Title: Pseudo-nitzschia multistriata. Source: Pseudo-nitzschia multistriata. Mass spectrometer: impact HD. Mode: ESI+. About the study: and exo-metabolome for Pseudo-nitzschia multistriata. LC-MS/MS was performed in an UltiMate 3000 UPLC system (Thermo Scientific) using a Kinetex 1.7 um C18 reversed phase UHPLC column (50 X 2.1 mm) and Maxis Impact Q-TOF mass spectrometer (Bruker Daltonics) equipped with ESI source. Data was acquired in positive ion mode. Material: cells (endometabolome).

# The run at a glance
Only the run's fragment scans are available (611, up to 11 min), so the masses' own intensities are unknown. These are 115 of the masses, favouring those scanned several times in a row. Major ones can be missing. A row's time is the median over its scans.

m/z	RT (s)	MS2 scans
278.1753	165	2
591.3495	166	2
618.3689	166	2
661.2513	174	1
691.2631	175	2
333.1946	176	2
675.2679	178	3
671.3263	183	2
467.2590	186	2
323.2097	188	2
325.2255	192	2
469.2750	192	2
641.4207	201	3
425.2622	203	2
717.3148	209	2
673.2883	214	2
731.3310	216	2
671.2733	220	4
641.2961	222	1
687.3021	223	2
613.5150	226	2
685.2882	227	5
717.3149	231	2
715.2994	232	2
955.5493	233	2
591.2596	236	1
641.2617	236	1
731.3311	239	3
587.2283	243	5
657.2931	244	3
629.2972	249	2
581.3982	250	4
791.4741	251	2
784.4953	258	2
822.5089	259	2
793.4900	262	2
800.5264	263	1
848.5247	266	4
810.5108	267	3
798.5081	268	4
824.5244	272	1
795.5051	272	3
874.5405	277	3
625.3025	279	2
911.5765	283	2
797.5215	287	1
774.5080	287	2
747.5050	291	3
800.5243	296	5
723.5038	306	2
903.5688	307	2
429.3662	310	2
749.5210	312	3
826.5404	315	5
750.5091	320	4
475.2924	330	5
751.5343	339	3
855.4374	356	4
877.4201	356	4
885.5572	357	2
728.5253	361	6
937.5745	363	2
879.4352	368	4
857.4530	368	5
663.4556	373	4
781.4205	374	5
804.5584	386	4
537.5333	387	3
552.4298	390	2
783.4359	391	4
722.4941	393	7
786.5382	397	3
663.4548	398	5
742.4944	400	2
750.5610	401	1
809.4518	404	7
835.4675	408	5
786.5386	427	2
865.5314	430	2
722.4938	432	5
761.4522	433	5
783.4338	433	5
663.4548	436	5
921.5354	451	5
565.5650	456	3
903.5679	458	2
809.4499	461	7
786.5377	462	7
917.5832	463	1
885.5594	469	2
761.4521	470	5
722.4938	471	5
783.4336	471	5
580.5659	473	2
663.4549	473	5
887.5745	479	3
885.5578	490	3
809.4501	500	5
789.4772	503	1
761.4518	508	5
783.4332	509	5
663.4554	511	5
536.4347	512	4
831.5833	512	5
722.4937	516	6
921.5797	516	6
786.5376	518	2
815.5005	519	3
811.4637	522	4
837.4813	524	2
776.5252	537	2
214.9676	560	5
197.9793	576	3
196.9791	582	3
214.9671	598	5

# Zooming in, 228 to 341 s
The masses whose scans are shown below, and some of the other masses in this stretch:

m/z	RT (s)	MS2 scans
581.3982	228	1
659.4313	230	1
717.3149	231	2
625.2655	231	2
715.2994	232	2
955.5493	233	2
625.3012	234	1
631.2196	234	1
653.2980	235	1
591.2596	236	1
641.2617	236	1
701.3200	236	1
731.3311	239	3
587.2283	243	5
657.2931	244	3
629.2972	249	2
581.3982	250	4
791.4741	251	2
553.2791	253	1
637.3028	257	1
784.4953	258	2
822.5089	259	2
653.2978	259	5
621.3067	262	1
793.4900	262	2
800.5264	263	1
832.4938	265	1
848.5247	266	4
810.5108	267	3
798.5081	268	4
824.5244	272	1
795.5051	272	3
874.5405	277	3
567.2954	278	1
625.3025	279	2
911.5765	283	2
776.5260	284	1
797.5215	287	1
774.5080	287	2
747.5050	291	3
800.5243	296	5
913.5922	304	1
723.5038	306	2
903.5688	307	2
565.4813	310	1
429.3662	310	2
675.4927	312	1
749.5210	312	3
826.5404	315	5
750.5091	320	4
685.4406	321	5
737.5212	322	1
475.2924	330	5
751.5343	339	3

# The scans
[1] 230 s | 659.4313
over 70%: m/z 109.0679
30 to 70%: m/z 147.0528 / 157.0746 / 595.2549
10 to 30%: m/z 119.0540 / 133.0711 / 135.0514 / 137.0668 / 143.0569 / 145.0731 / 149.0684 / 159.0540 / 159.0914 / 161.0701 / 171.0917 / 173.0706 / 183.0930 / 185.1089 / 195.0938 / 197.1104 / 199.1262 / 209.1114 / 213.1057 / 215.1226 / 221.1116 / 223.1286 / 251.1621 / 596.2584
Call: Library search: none. No formula scored well. Fragments with one fitting formula: 171.0917 C11H11N2+, 159.0914 C10H11N2+. Possible markers: 159.0914 (tryptophan immonium).

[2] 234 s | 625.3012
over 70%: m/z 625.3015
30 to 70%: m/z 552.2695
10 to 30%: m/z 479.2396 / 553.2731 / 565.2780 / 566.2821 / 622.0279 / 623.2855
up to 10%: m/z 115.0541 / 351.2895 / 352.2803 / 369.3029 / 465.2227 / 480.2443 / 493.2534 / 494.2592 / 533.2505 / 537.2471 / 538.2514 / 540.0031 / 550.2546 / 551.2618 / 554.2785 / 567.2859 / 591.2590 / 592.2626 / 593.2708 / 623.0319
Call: Ion formula probably C36H41N4O6+. A better scan would help confirm this.

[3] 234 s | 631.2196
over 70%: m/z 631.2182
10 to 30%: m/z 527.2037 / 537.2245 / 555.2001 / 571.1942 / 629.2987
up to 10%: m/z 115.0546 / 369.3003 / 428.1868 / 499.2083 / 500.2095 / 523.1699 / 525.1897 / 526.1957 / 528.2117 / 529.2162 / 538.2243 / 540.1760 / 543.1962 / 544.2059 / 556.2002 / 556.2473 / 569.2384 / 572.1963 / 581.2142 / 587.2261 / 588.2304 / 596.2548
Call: C36H31N4O7+; most likely C36H30N4O7 as [M+H]+. No structure assigned.

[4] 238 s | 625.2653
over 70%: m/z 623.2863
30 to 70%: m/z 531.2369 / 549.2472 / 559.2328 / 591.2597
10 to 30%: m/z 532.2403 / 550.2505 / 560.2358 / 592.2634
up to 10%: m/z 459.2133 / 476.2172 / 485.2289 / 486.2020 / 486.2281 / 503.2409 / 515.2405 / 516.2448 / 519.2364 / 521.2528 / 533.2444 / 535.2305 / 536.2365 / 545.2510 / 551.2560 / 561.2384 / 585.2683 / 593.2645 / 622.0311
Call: Ion formula probably C35H37N4O7+. A better scan would help confirm this.

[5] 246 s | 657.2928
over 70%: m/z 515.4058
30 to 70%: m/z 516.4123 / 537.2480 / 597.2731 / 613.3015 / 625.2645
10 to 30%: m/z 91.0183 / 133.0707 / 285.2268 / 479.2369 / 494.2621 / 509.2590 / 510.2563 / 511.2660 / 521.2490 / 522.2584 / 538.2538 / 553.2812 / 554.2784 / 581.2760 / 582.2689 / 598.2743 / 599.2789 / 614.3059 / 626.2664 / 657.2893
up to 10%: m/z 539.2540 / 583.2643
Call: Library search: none. No formula scored well. Neutral losses: CH4O to 625.2645, CO2 to 613.3015.

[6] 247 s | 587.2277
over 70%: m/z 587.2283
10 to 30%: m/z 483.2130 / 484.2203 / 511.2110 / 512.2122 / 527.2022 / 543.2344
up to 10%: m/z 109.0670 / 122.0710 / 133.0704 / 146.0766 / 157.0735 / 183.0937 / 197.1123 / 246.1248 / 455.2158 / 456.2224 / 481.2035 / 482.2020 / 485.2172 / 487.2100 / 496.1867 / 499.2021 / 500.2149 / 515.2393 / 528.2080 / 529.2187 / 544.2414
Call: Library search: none. No formula scored well. Fragments with one fitting formula: 122.0710 C6H8N3+.

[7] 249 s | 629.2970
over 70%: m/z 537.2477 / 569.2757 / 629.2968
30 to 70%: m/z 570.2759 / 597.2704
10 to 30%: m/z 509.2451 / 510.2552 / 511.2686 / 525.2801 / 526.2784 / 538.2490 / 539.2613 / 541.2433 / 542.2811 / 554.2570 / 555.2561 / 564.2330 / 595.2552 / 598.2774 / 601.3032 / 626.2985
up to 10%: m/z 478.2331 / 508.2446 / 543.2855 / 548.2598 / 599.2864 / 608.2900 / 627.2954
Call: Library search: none. No formula scored well. Neutral losses: CH4O to 597.2704, C2H4O2 to 569.2757.

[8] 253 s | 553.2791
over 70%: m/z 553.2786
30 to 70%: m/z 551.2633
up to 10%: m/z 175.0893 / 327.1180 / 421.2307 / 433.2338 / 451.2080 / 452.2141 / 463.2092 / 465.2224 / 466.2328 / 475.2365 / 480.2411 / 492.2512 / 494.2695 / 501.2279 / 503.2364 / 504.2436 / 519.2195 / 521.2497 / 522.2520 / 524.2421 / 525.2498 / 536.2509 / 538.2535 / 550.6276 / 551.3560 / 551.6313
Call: Ion formula probably C30H42NaO8+. A better scan would help confirm this.

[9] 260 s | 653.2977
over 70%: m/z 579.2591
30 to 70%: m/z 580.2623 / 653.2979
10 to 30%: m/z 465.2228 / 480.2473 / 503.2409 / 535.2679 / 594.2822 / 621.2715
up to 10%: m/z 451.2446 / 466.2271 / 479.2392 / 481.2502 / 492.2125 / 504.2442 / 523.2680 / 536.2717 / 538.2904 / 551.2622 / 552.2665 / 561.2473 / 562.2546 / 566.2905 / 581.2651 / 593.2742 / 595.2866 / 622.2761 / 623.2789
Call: C37H41N4O7+; most likely C37H40N4O7 as [M+H]+. No structure assigned.
Fragment ions: 653.2979 = precursor; 621.2715 = C36H37N4O6+ loss of CH4O; 594.2822 = C35H38N4O5+•; 593.2742 = C35H37N4O5+ loss of C2H4O2; 579.2591 = C34H35N4O5+ loss of C3H6O2; 503.2409 = C29H33N3O5+•; 465.2228 = C35H29O+
Chance of each structure for C37H40N4O7 [M+H]+: C=Cc1c2[nH]c(c1C)C=C1N=C(C(=C(O)C(=O)OC)C3=NC(=CC4=NC(=C2)C(C)=C4CC)C(C)=C3C(=O)OC)C(CCC(=O)OC)C1C 13%; not listed 87%

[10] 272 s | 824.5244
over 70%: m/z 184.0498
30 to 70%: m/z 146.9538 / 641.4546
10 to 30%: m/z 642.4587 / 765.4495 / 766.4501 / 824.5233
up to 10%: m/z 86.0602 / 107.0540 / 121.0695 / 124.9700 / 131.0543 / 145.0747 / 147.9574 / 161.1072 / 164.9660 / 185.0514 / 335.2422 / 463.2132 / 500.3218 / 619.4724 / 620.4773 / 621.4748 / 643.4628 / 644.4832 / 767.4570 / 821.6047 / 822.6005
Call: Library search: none. No formula scored well. Neutral losses: C3H9N to 765.4495. Fragments with one fitting formula: 86.0602 C4H8NO+.

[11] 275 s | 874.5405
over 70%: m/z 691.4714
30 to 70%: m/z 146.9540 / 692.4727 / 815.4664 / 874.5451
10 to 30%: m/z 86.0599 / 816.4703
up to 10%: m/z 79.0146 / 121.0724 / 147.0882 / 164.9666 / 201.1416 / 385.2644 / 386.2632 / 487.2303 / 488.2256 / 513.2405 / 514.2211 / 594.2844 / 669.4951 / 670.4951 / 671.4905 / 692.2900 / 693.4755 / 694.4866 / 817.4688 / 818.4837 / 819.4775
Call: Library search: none. No formula scored well. Neutral losses: C3H9N to 815.4664. Fragments with one fitting formula: 86.0599 C4H8NO+.

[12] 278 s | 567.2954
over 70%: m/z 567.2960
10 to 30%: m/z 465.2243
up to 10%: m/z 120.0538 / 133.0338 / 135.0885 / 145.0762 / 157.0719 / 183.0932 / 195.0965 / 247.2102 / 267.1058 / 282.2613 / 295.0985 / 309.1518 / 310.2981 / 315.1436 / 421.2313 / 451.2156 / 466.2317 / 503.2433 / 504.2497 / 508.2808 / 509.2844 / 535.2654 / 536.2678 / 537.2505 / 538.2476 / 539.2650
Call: Ion formula probably C31H44NaO8+. A better scan would help confirm this.

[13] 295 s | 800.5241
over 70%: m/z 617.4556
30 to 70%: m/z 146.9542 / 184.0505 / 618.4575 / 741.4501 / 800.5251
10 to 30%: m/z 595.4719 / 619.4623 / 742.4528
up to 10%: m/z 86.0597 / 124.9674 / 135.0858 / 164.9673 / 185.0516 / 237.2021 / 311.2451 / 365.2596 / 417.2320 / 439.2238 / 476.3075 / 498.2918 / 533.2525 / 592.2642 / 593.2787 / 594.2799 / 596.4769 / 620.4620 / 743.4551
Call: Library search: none. No formula scored well. Neutral losses: C3H9N to 741.4501. Fragments with one fitting formula: 86.0597 C4H8NO+.

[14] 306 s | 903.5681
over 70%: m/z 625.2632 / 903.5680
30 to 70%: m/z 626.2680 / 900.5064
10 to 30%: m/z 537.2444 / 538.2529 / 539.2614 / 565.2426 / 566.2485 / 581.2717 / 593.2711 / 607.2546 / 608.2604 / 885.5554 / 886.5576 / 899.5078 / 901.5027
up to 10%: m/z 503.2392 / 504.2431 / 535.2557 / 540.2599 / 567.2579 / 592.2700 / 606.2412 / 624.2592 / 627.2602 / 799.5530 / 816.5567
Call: Ion formula probably C55H75N4O7+. A better scan would help confirm this.

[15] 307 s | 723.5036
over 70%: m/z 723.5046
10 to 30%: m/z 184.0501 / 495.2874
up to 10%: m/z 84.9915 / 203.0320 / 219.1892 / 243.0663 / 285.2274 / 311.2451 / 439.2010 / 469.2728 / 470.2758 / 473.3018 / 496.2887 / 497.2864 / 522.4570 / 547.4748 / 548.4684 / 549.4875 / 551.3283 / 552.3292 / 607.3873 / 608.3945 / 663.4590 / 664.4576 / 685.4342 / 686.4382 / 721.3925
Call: Ion formula probably C39H72NaO10+. A better scan would help confirm this.

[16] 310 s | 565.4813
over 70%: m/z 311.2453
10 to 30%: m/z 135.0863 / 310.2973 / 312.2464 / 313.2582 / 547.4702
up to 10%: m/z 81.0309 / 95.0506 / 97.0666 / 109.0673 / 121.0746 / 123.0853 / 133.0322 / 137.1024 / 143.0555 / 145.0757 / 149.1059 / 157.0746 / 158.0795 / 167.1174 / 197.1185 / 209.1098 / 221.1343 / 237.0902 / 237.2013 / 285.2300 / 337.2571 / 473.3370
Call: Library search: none. No formula scored well. Neutral losses: H2O to 547.4702. Fragments with one fitting formula: 145.0757 C9H9N2+.

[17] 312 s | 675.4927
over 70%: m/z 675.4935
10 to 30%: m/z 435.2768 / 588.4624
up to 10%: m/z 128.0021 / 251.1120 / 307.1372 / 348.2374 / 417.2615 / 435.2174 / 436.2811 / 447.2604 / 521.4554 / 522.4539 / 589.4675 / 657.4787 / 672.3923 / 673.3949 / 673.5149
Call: Tentatively CC(C)CCCCCCCC=CCCC(=O)OC(CCCCCCCCCCCC(C)C)CC(=O)NCC(=O)NC(CO)C(=O)O or a related isomer (C37H68N2O7, [M+Na]+). Class: Carboxylic acids and derivatives. A better scan would help confirm this.
Fragment ions: 675.4935 = precursor; 588.4624 = C36H62NO5+; 522.4539 = C35H58N2O+•; 447.2604 = C23H38NNaO6+•; 417.2615 = C23H38NaO5+; 348.2374 = C17H34NO6+; 251.1120 = C10H19O7+
Chance of each structure for C37H68N2O7 [M+Na]+: CC(C)CCCCCCCC=CCCC(=O)OC(CCCCCCCCCCCC(C)C)CC(=O)NCC(=O)NC(CO)C(=O)O 34%; CCCCCC=CCCCCCCCC(=O)OC(CCCCCCCC)CCCCCCCC(=O)NCC(=O)NC(CO)C(=O)O 11%; not listed 55%

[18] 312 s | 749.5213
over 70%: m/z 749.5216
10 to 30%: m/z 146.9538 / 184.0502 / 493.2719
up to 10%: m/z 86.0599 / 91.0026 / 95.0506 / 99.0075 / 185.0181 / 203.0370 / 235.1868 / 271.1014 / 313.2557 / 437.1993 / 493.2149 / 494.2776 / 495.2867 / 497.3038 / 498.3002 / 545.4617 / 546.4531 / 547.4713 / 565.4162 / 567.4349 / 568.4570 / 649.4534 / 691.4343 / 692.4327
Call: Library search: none. No formula scored well. Fragments with one fitting formula: 99.0075 C4H3O3+, 86.0599 C4H8NO+.

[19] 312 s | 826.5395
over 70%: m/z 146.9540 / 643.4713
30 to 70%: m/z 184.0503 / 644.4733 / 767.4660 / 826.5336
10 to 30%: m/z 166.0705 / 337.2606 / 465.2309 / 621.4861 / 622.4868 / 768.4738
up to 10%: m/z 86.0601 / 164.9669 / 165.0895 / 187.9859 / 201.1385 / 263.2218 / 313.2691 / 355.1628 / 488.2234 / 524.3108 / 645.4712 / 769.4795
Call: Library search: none. No formula scored well. Neutral losses: C3H9N to 767.4660. Fragments with one fitting formula: 86.0601 C4H8NO+.

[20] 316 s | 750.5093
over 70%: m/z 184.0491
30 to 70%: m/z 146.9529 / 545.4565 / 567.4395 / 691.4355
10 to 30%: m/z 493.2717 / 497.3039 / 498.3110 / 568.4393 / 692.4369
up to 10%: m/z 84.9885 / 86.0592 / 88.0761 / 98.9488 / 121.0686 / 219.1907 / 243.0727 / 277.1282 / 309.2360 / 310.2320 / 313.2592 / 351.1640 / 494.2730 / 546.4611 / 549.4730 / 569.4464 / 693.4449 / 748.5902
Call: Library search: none. No formula scored well. Neutral losses: C3H9N to 691.4355. Fragments with one fitting formula: 88.0761 C4H10NO+.

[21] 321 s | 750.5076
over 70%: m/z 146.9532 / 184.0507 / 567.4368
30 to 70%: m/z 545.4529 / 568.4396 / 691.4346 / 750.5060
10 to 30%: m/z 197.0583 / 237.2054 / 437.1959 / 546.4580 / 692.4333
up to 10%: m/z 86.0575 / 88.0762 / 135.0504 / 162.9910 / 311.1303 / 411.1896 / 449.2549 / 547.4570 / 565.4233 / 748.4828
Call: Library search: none. No formula scored well. Neutral losses: C3H9N to 691.4346. Fragments with one fitting formula: 88.0762 C4H10NO+.

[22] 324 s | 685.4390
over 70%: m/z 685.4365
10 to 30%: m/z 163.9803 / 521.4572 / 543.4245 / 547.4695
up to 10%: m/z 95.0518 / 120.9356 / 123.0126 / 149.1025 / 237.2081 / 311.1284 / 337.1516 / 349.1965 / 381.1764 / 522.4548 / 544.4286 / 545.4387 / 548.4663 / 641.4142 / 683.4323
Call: Ion formula probably C42H63NaO4P+. This ion alone may not settle the call.

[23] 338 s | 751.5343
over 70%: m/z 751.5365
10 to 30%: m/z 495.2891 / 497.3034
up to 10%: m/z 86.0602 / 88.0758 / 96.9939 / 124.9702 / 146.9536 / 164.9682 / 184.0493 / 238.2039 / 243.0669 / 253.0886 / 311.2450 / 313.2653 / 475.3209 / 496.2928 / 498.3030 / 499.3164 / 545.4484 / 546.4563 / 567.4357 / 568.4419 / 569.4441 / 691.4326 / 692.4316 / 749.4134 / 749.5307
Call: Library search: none. No formula scored well. Fragments with one fitting formula: 88.0758 C4H10NO+, 86.0602 C4H8NO+.

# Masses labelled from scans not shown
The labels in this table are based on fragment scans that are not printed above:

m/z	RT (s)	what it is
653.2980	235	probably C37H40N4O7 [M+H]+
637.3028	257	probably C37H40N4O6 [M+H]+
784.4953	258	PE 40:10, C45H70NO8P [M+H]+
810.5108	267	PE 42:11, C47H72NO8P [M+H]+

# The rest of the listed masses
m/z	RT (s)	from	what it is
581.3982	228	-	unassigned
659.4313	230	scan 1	unassigned
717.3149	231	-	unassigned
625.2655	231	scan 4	tentatively C35H37N4O7+
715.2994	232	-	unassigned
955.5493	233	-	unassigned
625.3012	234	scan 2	tentatively C36H41N4O6+
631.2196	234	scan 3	probably C36H30N4O7 [M+H]+
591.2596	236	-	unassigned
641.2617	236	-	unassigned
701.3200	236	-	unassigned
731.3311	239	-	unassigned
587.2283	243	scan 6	unassigned
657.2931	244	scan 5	unassigned
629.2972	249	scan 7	unassigned
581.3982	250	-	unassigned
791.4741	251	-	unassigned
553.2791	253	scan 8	tentatively C30H42NaO8+
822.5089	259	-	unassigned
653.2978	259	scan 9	probably C37H40N4O7 [M+H]+
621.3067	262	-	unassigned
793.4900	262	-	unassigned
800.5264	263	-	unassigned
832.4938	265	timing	probably [M+Na]+ of the molecule that gives 810.5108 (PE 42:11)
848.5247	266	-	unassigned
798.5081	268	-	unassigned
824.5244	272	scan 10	unassigned
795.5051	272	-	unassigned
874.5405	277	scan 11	unassigned
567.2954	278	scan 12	tentatively C31H44NaO8+
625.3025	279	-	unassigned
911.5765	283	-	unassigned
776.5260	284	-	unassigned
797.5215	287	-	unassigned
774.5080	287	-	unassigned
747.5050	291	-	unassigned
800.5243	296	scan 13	unassigned
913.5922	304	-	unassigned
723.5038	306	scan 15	tentatively C39H72NaO10+
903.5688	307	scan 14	tentatively C55H75N4O7+
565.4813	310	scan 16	unassigned
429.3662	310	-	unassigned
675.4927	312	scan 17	tentatively CC(C)CCCCCCCC=CCCC(=O)OC(CCCCCCCCCCCC(C)C)CC(=O)NCC(=O)NC(CO)C(=O)O or an isomer, C37H68N2O7 [M+Na]+
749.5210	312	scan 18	unassigned
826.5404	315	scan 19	unassigned
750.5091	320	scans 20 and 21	unassigned
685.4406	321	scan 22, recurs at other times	tentatively C42H63NaO4P+ (perhaps background, or a peak's tail)
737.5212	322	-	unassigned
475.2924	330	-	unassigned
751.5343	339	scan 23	unassigned

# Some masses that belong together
- At 267 s, 2 masses probably come from one molecule, PE 42:11 (C47H72NO8P): 810.5108 [M+H]+ and 832.4938 [M+Na]+.